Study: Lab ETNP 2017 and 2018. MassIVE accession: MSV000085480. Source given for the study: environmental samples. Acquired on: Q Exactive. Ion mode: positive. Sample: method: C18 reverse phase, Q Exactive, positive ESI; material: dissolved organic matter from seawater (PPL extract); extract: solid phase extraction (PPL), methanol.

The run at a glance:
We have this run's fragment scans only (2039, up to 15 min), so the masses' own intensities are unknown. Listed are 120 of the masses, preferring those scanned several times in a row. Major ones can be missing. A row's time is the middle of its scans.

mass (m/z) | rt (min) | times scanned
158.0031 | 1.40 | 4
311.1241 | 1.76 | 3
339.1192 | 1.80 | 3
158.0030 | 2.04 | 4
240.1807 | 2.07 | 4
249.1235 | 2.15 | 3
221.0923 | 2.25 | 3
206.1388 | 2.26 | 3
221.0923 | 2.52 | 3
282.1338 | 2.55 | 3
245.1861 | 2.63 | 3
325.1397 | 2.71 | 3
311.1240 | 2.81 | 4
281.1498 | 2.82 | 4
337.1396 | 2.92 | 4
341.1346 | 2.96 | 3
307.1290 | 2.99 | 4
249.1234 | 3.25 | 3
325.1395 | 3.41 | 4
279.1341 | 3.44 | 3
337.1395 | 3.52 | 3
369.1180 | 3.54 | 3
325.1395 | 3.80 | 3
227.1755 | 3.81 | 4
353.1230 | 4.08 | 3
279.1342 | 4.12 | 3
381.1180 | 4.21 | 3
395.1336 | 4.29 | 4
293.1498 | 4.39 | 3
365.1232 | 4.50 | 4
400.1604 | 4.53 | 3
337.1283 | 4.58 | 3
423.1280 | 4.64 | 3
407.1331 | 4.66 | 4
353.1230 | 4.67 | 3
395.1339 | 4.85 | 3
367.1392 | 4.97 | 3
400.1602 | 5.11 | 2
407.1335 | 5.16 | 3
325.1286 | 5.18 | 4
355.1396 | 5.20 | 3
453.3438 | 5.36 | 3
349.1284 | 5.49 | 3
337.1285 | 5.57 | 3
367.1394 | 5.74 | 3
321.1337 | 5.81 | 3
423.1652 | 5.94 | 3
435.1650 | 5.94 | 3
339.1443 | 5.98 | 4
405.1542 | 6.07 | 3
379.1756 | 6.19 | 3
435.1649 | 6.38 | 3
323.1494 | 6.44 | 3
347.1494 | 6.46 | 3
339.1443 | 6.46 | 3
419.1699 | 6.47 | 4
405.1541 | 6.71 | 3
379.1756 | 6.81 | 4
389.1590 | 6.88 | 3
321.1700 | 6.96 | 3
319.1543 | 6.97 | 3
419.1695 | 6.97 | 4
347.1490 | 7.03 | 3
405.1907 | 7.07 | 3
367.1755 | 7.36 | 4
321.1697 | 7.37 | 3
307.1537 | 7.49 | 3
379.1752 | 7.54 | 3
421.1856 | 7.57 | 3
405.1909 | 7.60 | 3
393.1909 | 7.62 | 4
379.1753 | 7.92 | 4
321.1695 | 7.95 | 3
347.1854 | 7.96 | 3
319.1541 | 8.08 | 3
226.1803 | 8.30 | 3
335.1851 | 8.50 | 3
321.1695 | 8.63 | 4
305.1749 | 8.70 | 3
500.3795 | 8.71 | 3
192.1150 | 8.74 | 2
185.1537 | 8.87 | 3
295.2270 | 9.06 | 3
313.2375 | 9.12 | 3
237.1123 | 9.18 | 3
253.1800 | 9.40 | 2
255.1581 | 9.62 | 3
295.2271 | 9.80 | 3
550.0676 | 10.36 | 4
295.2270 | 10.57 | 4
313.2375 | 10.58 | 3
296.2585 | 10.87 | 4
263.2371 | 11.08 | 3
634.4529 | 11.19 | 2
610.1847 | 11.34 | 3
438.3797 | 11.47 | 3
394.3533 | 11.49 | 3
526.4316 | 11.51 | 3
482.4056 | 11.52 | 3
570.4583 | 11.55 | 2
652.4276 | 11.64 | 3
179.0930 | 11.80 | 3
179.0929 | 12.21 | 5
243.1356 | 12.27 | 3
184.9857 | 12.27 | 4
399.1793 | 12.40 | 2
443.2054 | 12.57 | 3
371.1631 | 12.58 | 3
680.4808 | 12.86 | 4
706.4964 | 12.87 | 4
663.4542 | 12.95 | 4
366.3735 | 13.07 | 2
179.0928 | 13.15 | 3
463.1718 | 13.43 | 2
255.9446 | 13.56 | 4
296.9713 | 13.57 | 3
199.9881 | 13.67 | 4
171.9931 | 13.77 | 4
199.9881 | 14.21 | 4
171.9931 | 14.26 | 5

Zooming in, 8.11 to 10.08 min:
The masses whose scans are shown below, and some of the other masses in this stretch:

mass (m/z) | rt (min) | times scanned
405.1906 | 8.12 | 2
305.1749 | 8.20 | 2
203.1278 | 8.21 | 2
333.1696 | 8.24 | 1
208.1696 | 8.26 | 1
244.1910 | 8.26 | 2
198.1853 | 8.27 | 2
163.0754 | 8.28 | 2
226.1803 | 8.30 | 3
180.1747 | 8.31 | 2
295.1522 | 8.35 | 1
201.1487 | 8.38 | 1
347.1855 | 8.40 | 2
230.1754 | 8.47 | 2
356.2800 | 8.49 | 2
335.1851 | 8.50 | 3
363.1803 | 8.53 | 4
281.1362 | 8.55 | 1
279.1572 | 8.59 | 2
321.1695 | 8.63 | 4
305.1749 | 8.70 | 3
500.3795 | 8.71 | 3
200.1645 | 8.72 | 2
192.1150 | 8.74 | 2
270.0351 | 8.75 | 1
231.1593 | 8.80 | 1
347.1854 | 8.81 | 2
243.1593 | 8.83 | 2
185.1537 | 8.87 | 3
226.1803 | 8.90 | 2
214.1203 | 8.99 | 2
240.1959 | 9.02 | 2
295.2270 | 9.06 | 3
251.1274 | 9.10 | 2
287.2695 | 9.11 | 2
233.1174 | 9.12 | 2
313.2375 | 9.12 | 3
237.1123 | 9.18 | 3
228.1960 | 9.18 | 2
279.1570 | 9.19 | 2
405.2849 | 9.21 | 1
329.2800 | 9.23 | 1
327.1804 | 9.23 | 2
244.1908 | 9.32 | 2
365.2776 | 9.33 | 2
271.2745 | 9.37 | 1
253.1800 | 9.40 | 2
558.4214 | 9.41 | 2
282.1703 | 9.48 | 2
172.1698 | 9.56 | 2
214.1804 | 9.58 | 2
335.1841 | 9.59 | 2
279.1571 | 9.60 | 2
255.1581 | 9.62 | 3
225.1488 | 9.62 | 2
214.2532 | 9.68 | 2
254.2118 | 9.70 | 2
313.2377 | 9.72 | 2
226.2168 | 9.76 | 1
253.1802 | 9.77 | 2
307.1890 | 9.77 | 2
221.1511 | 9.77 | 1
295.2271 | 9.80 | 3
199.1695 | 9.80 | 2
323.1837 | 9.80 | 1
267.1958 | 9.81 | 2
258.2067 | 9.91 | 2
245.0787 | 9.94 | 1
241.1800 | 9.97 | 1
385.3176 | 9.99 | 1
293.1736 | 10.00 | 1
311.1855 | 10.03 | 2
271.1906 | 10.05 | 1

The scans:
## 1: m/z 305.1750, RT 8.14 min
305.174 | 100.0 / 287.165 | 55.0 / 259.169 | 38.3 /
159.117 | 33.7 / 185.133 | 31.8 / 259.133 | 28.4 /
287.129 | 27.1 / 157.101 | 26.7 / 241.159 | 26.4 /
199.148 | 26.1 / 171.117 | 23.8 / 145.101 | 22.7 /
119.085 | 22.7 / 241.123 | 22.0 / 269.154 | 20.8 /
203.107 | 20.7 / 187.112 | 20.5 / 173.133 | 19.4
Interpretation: The ion is C18H25O4+.
Peak formulas, by exact mass: 305.174 = C18H25O4+ (precursor); 287.165 = C18H23O3+; 269.154 = C18H21O2+; 259.169 = C17H23O2+; 259.133 = C16H19O3+; 241.159 = C17H21O+; 241.123 = C16H17O2+; 203.107 = C13H15O2+; 199.148 = C15H19+; 187.112 = C13H15O+; 185.133 = C14H17+; 173.133 = C13H17+; 171.117 = C13H15+; 159.117 = C12H15+; 157.101 = C12H13+; 145.101 = C11H13+; 119.085 = C9H11+

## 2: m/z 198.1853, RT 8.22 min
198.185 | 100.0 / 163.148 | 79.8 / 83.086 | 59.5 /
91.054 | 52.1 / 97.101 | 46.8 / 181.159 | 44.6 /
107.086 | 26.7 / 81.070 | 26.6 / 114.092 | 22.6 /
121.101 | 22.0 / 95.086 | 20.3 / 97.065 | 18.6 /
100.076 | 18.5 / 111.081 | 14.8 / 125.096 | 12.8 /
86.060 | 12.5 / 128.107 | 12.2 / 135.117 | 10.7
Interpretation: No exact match. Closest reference: 3-hydroxylauric acid, CCCCCCCCCC(O)CC(=O)O ([M+H-H2O]+ 199.1693), shifted by -0.9840 (+HN -O). Ion formula C12H24NO+. Likely change: O replaced by NH (such as acid to amide). The scaffold is a hypothesis.
Peak formulas, by exact mass: 198.185 = C12H24NO+ (precursor); 181.159 = C12H21O+; 163.148 = C12H19+; 135.117 = C10H15+; 128.107 = C7H14NO+; 125.096 = C8H13O+; 121.101 = C9H13+; 114.092 = C6H12NO+; 111.081 = C7H11O+; 107.086 = C8H11+; 100.076 = C5H10NO+; 97.101 = C7H13+; 97.065 = C6H9O+; 95.086 = C7H11+; 86.060 = C4H8NO+; 83.086 = C6H11+; 81.070 = C6H9+

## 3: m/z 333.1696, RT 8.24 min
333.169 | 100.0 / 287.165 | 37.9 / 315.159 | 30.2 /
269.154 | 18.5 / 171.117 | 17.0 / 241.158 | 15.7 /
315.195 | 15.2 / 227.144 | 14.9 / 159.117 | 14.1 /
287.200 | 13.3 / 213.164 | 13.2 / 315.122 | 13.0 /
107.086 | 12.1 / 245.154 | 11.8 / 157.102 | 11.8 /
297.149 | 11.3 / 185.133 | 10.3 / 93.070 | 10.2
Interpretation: The ion is C19H25O5+.
Peak formulas, by exact mass: 333.169 = C19H25O5+ (precursor); 315.159 = C19H23O4+; 297.149 = C19H21O3+; 287.165 = C18H23O3+; 269.154 = C18H21O2+; 245.154 = C16H21O2+; 241.158 = C17H21O+; 227.144 = C16H19O+; 213.164 = C16H21+; 185.133 = C14H17+; 171.117 = C13H15+; 159.117 = C12H15+; 157.102 = C12H13+; 107.086 = C8H11+; 93.070 = C7H9+

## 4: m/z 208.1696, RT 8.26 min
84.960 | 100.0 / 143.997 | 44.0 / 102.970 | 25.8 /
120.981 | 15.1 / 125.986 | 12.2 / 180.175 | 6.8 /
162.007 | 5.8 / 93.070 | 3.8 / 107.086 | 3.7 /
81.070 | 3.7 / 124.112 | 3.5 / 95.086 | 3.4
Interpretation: Ion formula probably C13H22NO+. Another ion of the same compound would help confirm this. Much of the strong signal is not assigned to this ion.

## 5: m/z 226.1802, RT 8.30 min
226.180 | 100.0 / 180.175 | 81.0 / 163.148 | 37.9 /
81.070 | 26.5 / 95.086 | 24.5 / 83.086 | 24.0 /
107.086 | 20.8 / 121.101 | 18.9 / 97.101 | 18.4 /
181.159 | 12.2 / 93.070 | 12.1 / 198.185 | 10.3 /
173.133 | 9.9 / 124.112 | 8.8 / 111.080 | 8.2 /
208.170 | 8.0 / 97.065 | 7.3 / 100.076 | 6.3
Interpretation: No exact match. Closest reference: Brassylic acid, O=C(O)CCCCCCCCCCCC(=O)O ([M+H-H2O]+ 227.1642), shifted by -0.9840 (+HN -O). That gives C13H24NO2+. Likely change: O replaced by NH (such as acid to amide). The scaffold is a hypothesis.
Peak formulas, by exact mass: 226.180 = C13H24NO2+ (precursor); 208.170 = C13H22NO+; 181.159 = C12H21O+; 180.175 = C12H22N+; 173.133 = C13H17+; 163.148 = C12H19+; 124.112 = C8H14N+; 121.101 = C9H13+; 111.080 = C7H11O+; 107.086 = C8H11+; 100.076 = C5H10NO+; 97.101 = C7H13+; 97.065 = C6H9O+; 95.086 = C7H11+; 93.070 = C7H9+; 83.086 = C6H11+; 81.070 = C6H9+

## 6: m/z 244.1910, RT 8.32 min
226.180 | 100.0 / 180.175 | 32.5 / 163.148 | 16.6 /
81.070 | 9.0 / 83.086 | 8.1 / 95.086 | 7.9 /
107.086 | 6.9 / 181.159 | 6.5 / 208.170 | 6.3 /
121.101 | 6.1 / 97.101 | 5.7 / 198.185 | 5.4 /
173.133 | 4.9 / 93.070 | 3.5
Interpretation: Ion C13H26NO3+, likely [M+H]+ of C13H25NO3; structure open. Likely class: Fatty Acyls.
Possible structures for C13H25NO3 [M+H]+ (probability): 13-amino-13-oxotridecanoic acid, NC(=O)CCCCCCCCCCCC(=O)O (in silico) 0.21; not listed 0.79
Peak formulas, by exact mass: 226.180 = C13H24NO2+; 208.170 = C13H22NO+; 198.185 = C12H24NO+; 181.159 = C12H21O+; 180.175 = C12H22N+; 173.133 = C13H17+; 163.148 = C12H19+; 121.101 = C9H13+; 107.086 = C8H11+; 97.101 = C7H13+; 95.086 = C7H11+; 83.086 = C6H11+; 81.070 = C6H9+

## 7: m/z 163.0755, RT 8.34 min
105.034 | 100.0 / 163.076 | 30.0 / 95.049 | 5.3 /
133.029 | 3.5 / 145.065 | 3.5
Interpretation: The ion is C10H11O2+.
Peak formulas, by exact mass: 163.076 = C10H11O2+ (precursor); 105.034 = C7H5O+; 95.049 = C6H7O+

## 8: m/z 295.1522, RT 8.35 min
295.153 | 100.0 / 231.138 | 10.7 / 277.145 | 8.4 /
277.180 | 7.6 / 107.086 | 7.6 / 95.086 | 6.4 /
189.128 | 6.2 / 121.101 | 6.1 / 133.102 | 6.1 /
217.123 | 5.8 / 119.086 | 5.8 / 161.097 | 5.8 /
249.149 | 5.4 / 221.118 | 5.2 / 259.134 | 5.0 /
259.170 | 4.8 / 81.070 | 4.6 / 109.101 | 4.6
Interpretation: The ion is C14H24NaO5+. Another ion of the same compound would help confirm this.
Peak formulas, by exact mass: 295.153 = C14H24NaO5+ (precursor); 221.118 = C13H17O3+; 217.123 = C14H17O2+; 189.128 = C13H17O+; 161.097 = C11H13O+; 133.102 = C10H13+; 121.101 = C9H13+; 119.086 = C9H11+; 109.101 = C8H13+; 107.086 = C8H11+; 95.086 = C7H11+; 81.070 = C6H9+

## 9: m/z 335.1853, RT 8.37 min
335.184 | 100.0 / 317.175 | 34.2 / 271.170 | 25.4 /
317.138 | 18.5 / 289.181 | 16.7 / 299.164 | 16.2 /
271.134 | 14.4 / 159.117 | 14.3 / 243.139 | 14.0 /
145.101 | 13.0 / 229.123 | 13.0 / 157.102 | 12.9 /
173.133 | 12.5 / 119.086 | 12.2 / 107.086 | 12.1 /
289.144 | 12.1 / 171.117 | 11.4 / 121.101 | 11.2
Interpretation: The ion is C19H27O5+.
Peak formulas, by exact mass: 335.184 = C19H27O5+ (precursor); 317.175 = C19H25O4+; 299.164 = C19H23O3+; 289.181 = C18H25O3+; 289.144 = C17H21O4+; 271.170 = C18H23O2+; 271.134 = C17H19O3+; 243.139 = C16H19O2+; 229.123 = C15H17O2+; 173.133 = C13H17+; 171.117 = C13H15+; 159.117 = C12H15+; 157.102 = C12H13+; 145.101 = C11H13+; 121.101 = C9H13+; 119.086 = C9H11+; 107.086 = C8H11+

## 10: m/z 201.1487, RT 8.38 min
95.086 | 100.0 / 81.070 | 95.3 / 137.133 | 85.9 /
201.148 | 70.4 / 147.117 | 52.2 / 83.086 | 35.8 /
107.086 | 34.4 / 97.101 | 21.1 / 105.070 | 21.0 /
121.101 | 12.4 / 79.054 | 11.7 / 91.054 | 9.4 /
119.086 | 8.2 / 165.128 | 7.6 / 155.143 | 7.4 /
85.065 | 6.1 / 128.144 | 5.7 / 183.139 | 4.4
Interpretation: Level 3: related to the [M+H-H2O]+ ion of Brassylic acid, O=C(O)CCCCCCCCCCCC(=O)O, with -C2H2 (-26.0157 Da). Ion formula C11H21O3+. Treat the relationship as a lead only.
Peak formulas, by exact mass: 201.148 = C11H21O3+ (precursor); 183.139 = C11H19O2+; 165.128 = C11H17O+; 155.143 = C10H19O+; 147.117 = C11H15+; 137.133 = C10H17+; 121.101 = C9H13+; 119.086 = C9H11+; 107.086 = C8H11+; 105.070 = C8H9+; 97.101 = C7H13+; 95.086 = C7H11+; 91.054 = C7H7+; 85.065 = C5H9O+; 83.086 = C6H11+; 81.070 = C6H9+; 79.054 = C6H7+

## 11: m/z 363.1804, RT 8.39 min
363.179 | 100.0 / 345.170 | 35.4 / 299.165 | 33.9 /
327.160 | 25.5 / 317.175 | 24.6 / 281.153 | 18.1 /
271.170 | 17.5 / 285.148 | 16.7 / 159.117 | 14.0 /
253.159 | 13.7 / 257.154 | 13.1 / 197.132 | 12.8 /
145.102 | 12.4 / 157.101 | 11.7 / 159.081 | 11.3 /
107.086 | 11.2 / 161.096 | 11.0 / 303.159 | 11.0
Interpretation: Ion C20H27O6+, likely [M+H]+ of C20H26O6; structure open.
Peak formulas, by exact mass: 363.179 = C20H27O6+ (precursor); 345.170 = C20H25O5+; 327.160 = C20H23O4+; 317.175 = C19H25O4+; 303.159 = C18H23O4+; 299.165 = C19H23O3+; 285.148 = C18H21O3+; 281.153 = C19H21O2+; 271.170 = C18H23O2+; 257.154 = C17H21O2+; 253.159 = C18H21O+; 197.132 = C15H17+; 161.096 = C11H13O+; 159.117 = C12H15+; 159.081 = C11H11O+; 157.101 = C12H13+; 145.102 = C11H13+; 107.086 = C8H11+

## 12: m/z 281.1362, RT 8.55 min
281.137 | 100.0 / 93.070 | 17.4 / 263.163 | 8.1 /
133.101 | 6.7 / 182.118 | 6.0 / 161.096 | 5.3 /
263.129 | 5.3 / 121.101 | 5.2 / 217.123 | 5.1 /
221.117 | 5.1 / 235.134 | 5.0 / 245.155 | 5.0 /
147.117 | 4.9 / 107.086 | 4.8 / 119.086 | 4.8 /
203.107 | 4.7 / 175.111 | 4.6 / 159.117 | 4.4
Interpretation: The ion is C13H22NaO5+. Another ion of the same compound would help confirm this.
Peak formulas, by exact mass: 281.137 = C13H22NaO5+ (precursor); 221.117 = C13H17O3+; 203.107 = C13H15O2+; 175.111 = C12H15O+; 161.096 = C11H13O+; 159.117 = C12H15+; 147.117 = C11H15+; 133.101 = C10H13+; 121.101 = C9H13+; 119.086 = C9H11+; 107.086 = C8H11+; 93.070 = C7H9+

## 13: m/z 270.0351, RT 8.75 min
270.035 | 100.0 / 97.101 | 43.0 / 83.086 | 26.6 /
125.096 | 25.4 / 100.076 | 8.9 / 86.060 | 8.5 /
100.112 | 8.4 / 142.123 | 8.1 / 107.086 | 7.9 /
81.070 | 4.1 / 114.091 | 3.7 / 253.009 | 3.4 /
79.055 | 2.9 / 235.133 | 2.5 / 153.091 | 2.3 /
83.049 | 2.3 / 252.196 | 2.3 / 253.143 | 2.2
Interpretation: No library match. Candidate ion formulas, none certain: C12H13ClNO2S+ 0.88. If right, neutral C12H12ClNO2S, [M+H]+. Assuming C12H13ClNO2S+: assigned ions: 253.009 C12H10ClO2S+, 107.086 C8H11+, 100.076 C5H10NO+, 86.060 C4H8NO+, 83.086 C6H11+, 83.049 C5H7O+, 81.070 C6H9+, 79.055 C6H7+.

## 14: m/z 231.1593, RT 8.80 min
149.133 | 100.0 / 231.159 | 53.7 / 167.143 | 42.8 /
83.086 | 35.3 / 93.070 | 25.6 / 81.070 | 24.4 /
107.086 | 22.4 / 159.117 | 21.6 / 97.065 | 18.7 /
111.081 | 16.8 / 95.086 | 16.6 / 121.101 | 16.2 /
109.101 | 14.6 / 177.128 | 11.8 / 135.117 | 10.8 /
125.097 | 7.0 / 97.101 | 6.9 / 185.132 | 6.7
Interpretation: Neutral formula C12H22O4 ([M+H]+); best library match Dodecanedioic acid, SMILES O=C(O)CCCCCCCCCCC(=O)O. The spectrum does not place double bonds or branches. (Lipids and lipid-like molecules / Fatty Acyls).
Peak formulas, by exact mass: 231.159 = C12H23O4+ (precursor); 177.128 = C12H17O+; 167.143 = C11H19O+; 159.117 = C12H15+; 149.133 = C11H17+; 135.117 = C10H15+; 125.097 = C8H13O+; 121.101 = C9H13+; 111.081 = C7H11O+; 109.101 = C8H13+; 107.086 = C8H11+; 97.101 = C7H13+; 97.065 = C6H9O+; 95.086 = C7H11+; 93.070 = C7H9+; 83.086 = C6H11+; 81.070 = C6H9+

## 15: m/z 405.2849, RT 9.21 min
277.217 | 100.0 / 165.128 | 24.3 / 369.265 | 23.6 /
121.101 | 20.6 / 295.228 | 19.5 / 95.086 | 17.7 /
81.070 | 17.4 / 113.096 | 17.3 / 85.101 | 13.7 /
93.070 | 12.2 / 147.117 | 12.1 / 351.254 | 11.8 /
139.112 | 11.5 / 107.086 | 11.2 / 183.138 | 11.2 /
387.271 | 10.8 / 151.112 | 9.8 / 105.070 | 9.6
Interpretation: A weak lead: MG 18:1;O3, C21H40O7, [M+H]+.
Peak formulas, by exact mass: 369.265 = C21H37O5+; 351.254 = C21H35O4+; 295.228 = C18H31O3+; 277.217 = C18H29O2+; 183.138 = C11H19O2+; 165.128 = C11H17O+; 151.112 = C10H15O+; 147.117 = C11H15+; 139.112 = C9H15O+; 121.101 = C9H13+; 113.096 = C7H13O+; 107.086 = C8H11+; 105.070 = C8H9+; 95.086 = C7H11+; 93.070 = C7H9+; 85.101 = C6H13+; 81.070 = C6H9+

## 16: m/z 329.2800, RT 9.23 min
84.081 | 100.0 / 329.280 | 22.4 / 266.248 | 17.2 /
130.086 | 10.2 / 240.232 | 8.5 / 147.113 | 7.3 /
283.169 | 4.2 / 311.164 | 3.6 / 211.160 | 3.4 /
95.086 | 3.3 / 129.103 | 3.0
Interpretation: [M+H]+ of C18H36N2O3; a weak lead is Lauroyl Lysine, CCCCCCCCCCCC(=O)NCCCCC(N)C(=O)O or something close to it.
Peak formulas, by exact mass: 329.280 = C18H37N2O3+ (precursor); 266.248 = C17H32NO+; 240.232 = C15H30NO+; 147.113 = C6H15N2O2+; 130.086 = C6H12NO2+; 84.081 = C5H10N+

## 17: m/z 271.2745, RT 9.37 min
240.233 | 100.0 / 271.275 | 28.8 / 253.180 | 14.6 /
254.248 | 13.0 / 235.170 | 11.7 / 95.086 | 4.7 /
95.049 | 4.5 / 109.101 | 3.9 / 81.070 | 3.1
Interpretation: Ion C16H35N2O+, likely [M+H]+ of C16H34N2O; structure open.
Peak formulas, by exact mass: 271.275 = C16H35N2O+ (precursor); 254.248 = C16H32NO+; 240.233 = C15H30NO+; 95.086 = C7H11+; 95.049 = C6H7O+

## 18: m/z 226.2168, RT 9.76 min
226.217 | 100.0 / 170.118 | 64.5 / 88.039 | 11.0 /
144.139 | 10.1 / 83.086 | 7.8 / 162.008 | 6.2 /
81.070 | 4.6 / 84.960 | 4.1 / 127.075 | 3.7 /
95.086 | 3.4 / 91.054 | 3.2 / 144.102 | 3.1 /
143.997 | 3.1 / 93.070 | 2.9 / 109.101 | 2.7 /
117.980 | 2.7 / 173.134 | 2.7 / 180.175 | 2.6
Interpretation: The ion is C14H28NO+. This scan alone may not settle the call.

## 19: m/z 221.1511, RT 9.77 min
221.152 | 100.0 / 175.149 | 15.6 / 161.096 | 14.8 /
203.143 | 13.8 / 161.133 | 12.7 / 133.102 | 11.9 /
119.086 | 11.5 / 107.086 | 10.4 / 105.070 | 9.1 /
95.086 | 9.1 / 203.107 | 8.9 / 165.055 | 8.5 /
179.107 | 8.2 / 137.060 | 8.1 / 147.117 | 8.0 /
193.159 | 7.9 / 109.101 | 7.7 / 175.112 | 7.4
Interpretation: The ion is C12H22NaO2+. Another ion of the same compound would help confirm this.

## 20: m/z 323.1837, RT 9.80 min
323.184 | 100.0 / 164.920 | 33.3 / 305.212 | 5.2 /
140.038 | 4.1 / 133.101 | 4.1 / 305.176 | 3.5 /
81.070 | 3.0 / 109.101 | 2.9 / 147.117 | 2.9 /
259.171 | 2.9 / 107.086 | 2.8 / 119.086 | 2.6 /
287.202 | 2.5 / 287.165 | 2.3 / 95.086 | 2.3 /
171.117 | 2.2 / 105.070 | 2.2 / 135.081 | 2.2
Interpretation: Ion formula probably C16H28NaO5+. Another ion of the same compound would help confirm this.

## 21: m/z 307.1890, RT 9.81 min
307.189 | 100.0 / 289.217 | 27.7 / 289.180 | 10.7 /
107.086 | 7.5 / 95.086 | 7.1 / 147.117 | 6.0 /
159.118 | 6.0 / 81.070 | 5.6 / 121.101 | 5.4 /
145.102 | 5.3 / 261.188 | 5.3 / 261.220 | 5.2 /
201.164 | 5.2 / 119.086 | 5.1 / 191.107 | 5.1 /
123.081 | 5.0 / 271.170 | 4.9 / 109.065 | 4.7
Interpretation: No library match. No formula scored well. Fragments with one fitting formula: 147.117 C11H15+, 145.102 C11H13+, 123.081 C8H11O+, 121.101 C9H13+, 119.086 C9H11+, 109.065 C7H9O+, 107.086 C8H11+, 95.086 C7H11+, 81.070 C6H9+.

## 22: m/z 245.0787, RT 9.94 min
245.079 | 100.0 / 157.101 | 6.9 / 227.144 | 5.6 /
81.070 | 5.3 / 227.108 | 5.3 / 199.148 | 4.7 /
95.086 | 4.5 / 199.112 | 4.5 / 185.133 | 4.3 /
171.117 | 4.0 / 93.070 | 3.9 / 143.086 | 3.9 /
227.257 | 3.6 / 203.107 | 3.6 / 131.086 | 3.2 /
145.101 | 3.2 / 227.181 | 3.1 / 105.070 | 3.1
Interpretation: Ion C12H14NaO4+, likely [M+Na]+ of C12H14O4; structure open.
Peak formulas, by exact mass: 245.079 = C12H14NaO4+ (precursor); 143.086 = C11H11+; 131.086 = C10H11+; 105.070 = C8H9+; 95.086 = C7H11+; 93.070 = C7H9+; 81.070 = C6H9+

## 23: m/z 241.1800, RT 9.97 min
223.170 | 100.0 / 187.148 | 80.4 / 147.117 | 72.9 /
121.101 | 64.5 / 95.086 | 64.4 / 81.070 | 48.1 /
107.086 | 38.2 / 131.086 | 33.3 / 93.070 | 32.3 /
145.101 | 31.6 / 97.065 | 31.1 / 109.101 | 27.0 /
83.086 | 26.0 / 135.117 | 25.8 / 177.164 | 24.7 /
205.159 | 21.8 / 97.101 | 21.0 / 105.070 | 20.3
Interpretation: A weak lead: FA 14:2;O, C14H24O3, [M+H]+.
Peak formulas, by exact mass: 223.170 = C14H23O2+; 205.159 = C14H21O+; 187.148 = C14H19+; 177.164 = C13H21+; 147.117 = C11H15+; 145.101 = C11H13+; 135.117 = C10H15+; 131.086 = C10H11+; 121.101 = C9H13+; 109.101 = C8H13+; 107.086 = C8H11+; 105.070 = C8H9+; 97.101 = C7H13+; 97.065 = C6H9O+; 95.086 = C7H11+; 93.070 = C7H9+; 83.086 = C6H11+; 81.070 = C6H9+

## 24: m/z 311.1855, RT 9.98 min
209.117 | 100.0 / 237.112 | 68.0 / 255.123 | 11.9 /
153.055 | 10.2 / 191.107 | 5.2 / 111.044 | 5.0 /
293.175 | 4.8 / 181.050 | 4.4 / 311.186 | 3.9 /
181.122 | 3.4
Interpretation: Ion C17H27O5+, likely [M+H]+ of C17H26O5; structure open.
Peak formulas, by exact mass: 311.186 = C17H27O5+ (precursor); 293.175 = C17H25O4+; 255.123 = C13H19O5+; 237.112 = C13H17O4+; 209.117 = C12H17O3+; 191.107 = C12H15O2+; 181.050 = C9H9O4+; 153.055 = C8H9O3+; 111.044 = C6H7O2+

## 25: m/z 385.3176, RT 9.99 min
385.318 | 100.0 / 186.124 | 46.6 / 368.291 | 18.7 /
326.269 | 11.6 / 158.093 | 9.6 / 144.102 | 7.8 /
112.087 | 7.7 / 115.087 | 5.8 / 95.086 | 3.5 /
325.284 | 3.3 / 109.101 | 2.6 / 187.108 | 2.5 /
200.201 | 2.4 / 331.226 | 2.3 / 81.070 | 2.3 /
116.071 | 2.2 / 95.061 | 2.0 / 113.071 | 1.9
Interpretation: [M+H]+ of C20H40N4O3; probably Ethyl lauroyl arginate, CCCCCCCCCCCC(=O)NC(CCCN=C(N)N)C(=O)OCC or a near isomer. Likely class: Carboxylic acids and derivatives.
Peak formulas, by exact mass: 385.318 = C20H41N4O3+ (precursor); 368.291 = C20H38N3O3+; 326.269 = C19H36NO3+; 325.284 = C19H37N2O2+; 200.201 = C12H26NO+; 187.108 = C8H15N2O3+; 186.124 = C8H16N3O2+; 158.093 = C6H12N3O2+; 144.102 = C7H14NO2+; 116.071 = C5H10NO2+; 115.087 = C5H11N2O+; 113.071 = C5H9N2O+; 112.087 = C5H10N3+; 109.101 = C8H13+; 95.086 = C7H11+; 95.061 = C5H7N2+; 81.070 = C6H9+

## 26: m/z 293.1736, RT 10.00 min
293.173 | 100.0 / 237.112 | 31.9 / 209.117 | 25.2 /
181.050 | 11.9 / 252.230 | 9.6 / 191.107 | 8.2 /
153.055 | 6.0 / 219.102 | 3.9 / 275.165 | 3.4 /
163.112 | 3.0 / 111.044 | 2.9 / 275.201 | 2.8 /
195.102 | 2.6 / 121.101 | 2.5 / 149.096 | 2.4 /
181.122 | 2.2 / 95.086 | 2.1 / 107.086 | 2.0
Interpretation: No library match. No formula scored well. Fragments with one fitting formula: 163.112 C11H15O+, 153.055 C8H9O3+, 149.096 C10H13O+, 121.101 C9H13+, 111.044 C6H7O2+, 107.086 C8H11+, 95.086 C7H11+.

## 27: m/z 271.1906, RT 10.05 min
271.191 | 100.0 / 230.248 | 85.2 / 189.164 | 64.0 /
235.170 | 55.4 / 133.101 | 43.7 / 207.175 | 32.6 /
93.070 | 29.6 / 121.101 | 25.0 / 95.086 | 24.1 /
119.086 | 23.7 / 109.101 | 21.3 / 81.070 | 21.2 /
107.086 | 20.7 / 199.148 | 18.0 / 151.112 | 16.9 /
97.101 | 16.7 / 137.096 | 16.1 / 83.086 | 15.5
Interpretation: The ion is C15H27O4+. Likely class: Fatty Acyls.
Peak formulas, by exact mass: 271.191 = C15H27O4+ (precursor); 235.170 = C15H23O2+; 207.175 = C14H23O+; 199.148 = C15H19+; 189.164 = C14H21+; 151.112 = C10H15O+; 137.096 = C9H13O+; 133.101 = C10H13+; 121.101 = C9H13+; 119.086 = C9H11+; 109.101 = C8H13+; 107.086 = C8H11+; 97.101 = C7H13+; 95.086 = C7H11+; 93.070 = C7H9+; 83.086 = C6H11+; 81.070 = C6H9+

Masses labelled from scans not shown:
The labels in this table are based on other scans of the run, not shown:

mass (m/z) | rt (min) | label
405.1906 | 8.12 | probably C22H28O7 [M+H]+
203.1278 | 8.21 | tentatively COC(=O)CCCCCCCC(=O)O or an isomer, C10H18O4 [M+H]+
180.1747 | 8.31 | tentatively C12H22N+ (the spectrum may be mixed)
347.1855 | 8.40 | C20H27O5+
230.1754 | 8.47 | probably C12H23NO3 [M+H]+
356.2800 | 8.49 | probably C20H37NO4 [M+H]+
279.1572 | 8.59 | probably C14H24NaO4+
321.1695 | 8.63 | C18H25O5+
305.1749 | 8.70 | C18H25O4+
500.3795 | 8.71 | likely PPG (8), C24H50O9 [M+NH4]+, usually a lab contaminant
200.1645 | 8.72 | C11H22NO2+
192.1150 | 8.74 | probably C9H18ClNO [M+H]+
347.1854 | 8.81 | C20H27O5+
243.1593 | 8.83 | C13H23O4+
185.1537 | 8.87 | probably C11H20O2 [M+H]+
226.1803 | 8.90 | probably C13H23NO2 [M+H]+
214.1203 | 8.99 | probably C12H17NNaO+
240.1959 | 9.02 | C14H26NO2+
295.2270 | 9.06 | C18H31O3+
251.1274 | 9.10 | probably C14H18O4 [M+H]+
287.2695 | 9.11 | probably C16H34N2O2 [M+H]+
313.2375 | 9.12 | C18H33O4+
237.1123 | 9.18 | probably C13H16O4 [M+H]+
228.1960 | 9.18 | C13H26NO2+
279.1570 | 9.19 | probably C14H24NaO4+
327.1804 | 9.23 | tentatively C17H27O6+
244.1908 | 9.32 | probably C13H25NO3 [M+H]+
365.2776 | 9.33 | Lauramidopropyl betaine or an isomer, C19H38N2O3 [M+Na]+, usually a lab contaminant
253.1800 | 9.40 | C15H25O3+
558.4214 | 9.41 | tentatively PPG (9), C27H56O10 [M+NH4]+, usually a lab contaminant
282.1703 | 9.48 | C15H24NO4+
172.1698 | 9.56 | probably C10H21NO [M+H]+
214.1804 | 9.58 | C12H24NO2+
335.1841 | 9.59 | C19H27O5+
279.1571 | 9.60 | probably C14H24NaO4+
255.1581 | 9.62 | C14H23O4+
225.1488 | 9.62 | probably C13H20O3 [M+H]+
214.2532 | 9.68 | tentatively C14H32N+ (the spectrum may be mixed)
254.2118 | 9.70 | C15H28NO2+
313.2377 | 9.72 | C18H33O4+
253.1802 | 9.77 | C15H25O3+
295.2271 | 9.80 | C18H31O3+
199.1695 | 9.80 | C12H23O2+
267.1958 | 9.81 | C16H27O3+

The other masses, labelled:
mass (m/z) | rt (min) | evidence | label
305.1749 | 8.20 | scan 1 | C18H25O4+
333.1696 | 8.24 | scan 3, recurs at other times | C19H25O5+ (perhaps background, or a peak's tail)
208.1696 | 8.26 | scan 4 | tentatively C13H22NO+ (the spectrum may be mixed)
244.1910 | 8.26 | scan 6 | probably C13H25NO3 [M+H]+
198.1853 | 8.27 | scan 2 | C12H24NO+
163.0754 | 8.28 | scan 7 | C10H11O2+
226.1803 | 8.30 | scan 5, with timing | probably [M+H-H2O]+ of the molecule that gives 244.1910 (C13H25NO3)
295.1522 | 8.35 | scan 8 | probably C14H24NaO5+
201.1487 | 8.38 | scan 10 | C11H21O3+
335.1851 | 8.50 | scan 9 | C19H27O5+
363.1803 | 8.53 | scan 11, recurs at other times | probably C20H26O6 [M+H]+ (perhaps background, or a peak's tail)
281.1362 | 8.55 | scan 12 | probably C13H22NaO5+
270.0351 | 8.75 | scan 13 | unlabelled
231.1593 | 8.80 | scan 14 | putatively Dodecanedioic acid or an isomer, C12H22O4 [M+H]+
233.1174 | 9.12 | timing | probably [M+H-H2O]+ of the molecule that gives 251.1274 (C14H18O4)
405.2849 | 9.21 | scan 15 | tentatively MG 18:1;O3, C21H40O7 [M+H]+
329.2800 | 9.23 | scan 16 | tentatively Lauroyl Lysine or an isomer, C18H36N2O3 [M+H]+
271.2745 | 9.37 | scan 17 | probably C16H34N2O [M+H]+
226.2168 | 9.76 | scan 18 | probably C14H28NO+
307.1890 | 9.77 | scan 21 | unlabelled
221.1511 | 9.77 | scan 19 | probably C12H22NaO2+
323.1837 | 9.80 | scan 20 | tentatively C16H28NaO5+
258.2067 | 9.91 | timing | probably [M+NH4]+ of the molecule that gives 241.1800 (tentatively FA 14:2;O)
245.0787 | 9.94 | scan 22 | probably C12H14O4 [M+Na]+
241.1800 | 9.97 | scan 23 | tentatively FA 14:2;O, C14H24O3 [M+H]+
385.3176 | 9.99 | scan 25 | likely Ethyl lauroyl arginate or an isomer, C20H40N4O3 [M+H]+
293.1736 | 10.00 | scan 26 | unlabelled
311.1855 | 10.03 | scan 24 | probably C17H26O5 [M+H]+
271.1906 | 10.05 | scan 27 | C15H27O4+

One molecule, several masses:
- At 8.26 min, 2 masses probably come from one molecule, C13H25NO3: 244.1910 [M+H]+ and 226.1803 [M+H-H2O]+.
- At 9.10 min, 2 masses probably come from one molecule, C14H18O4: 251.1274 [M+H]+ and 233.1174 [M+H-H2O]+.
- At 9.97 min, 2 masses probably come from one molecule, tentatively FA 14:2;O (C14H24O3): 241.1800 [M+H]+ and 258.2067 [M+NH4]+.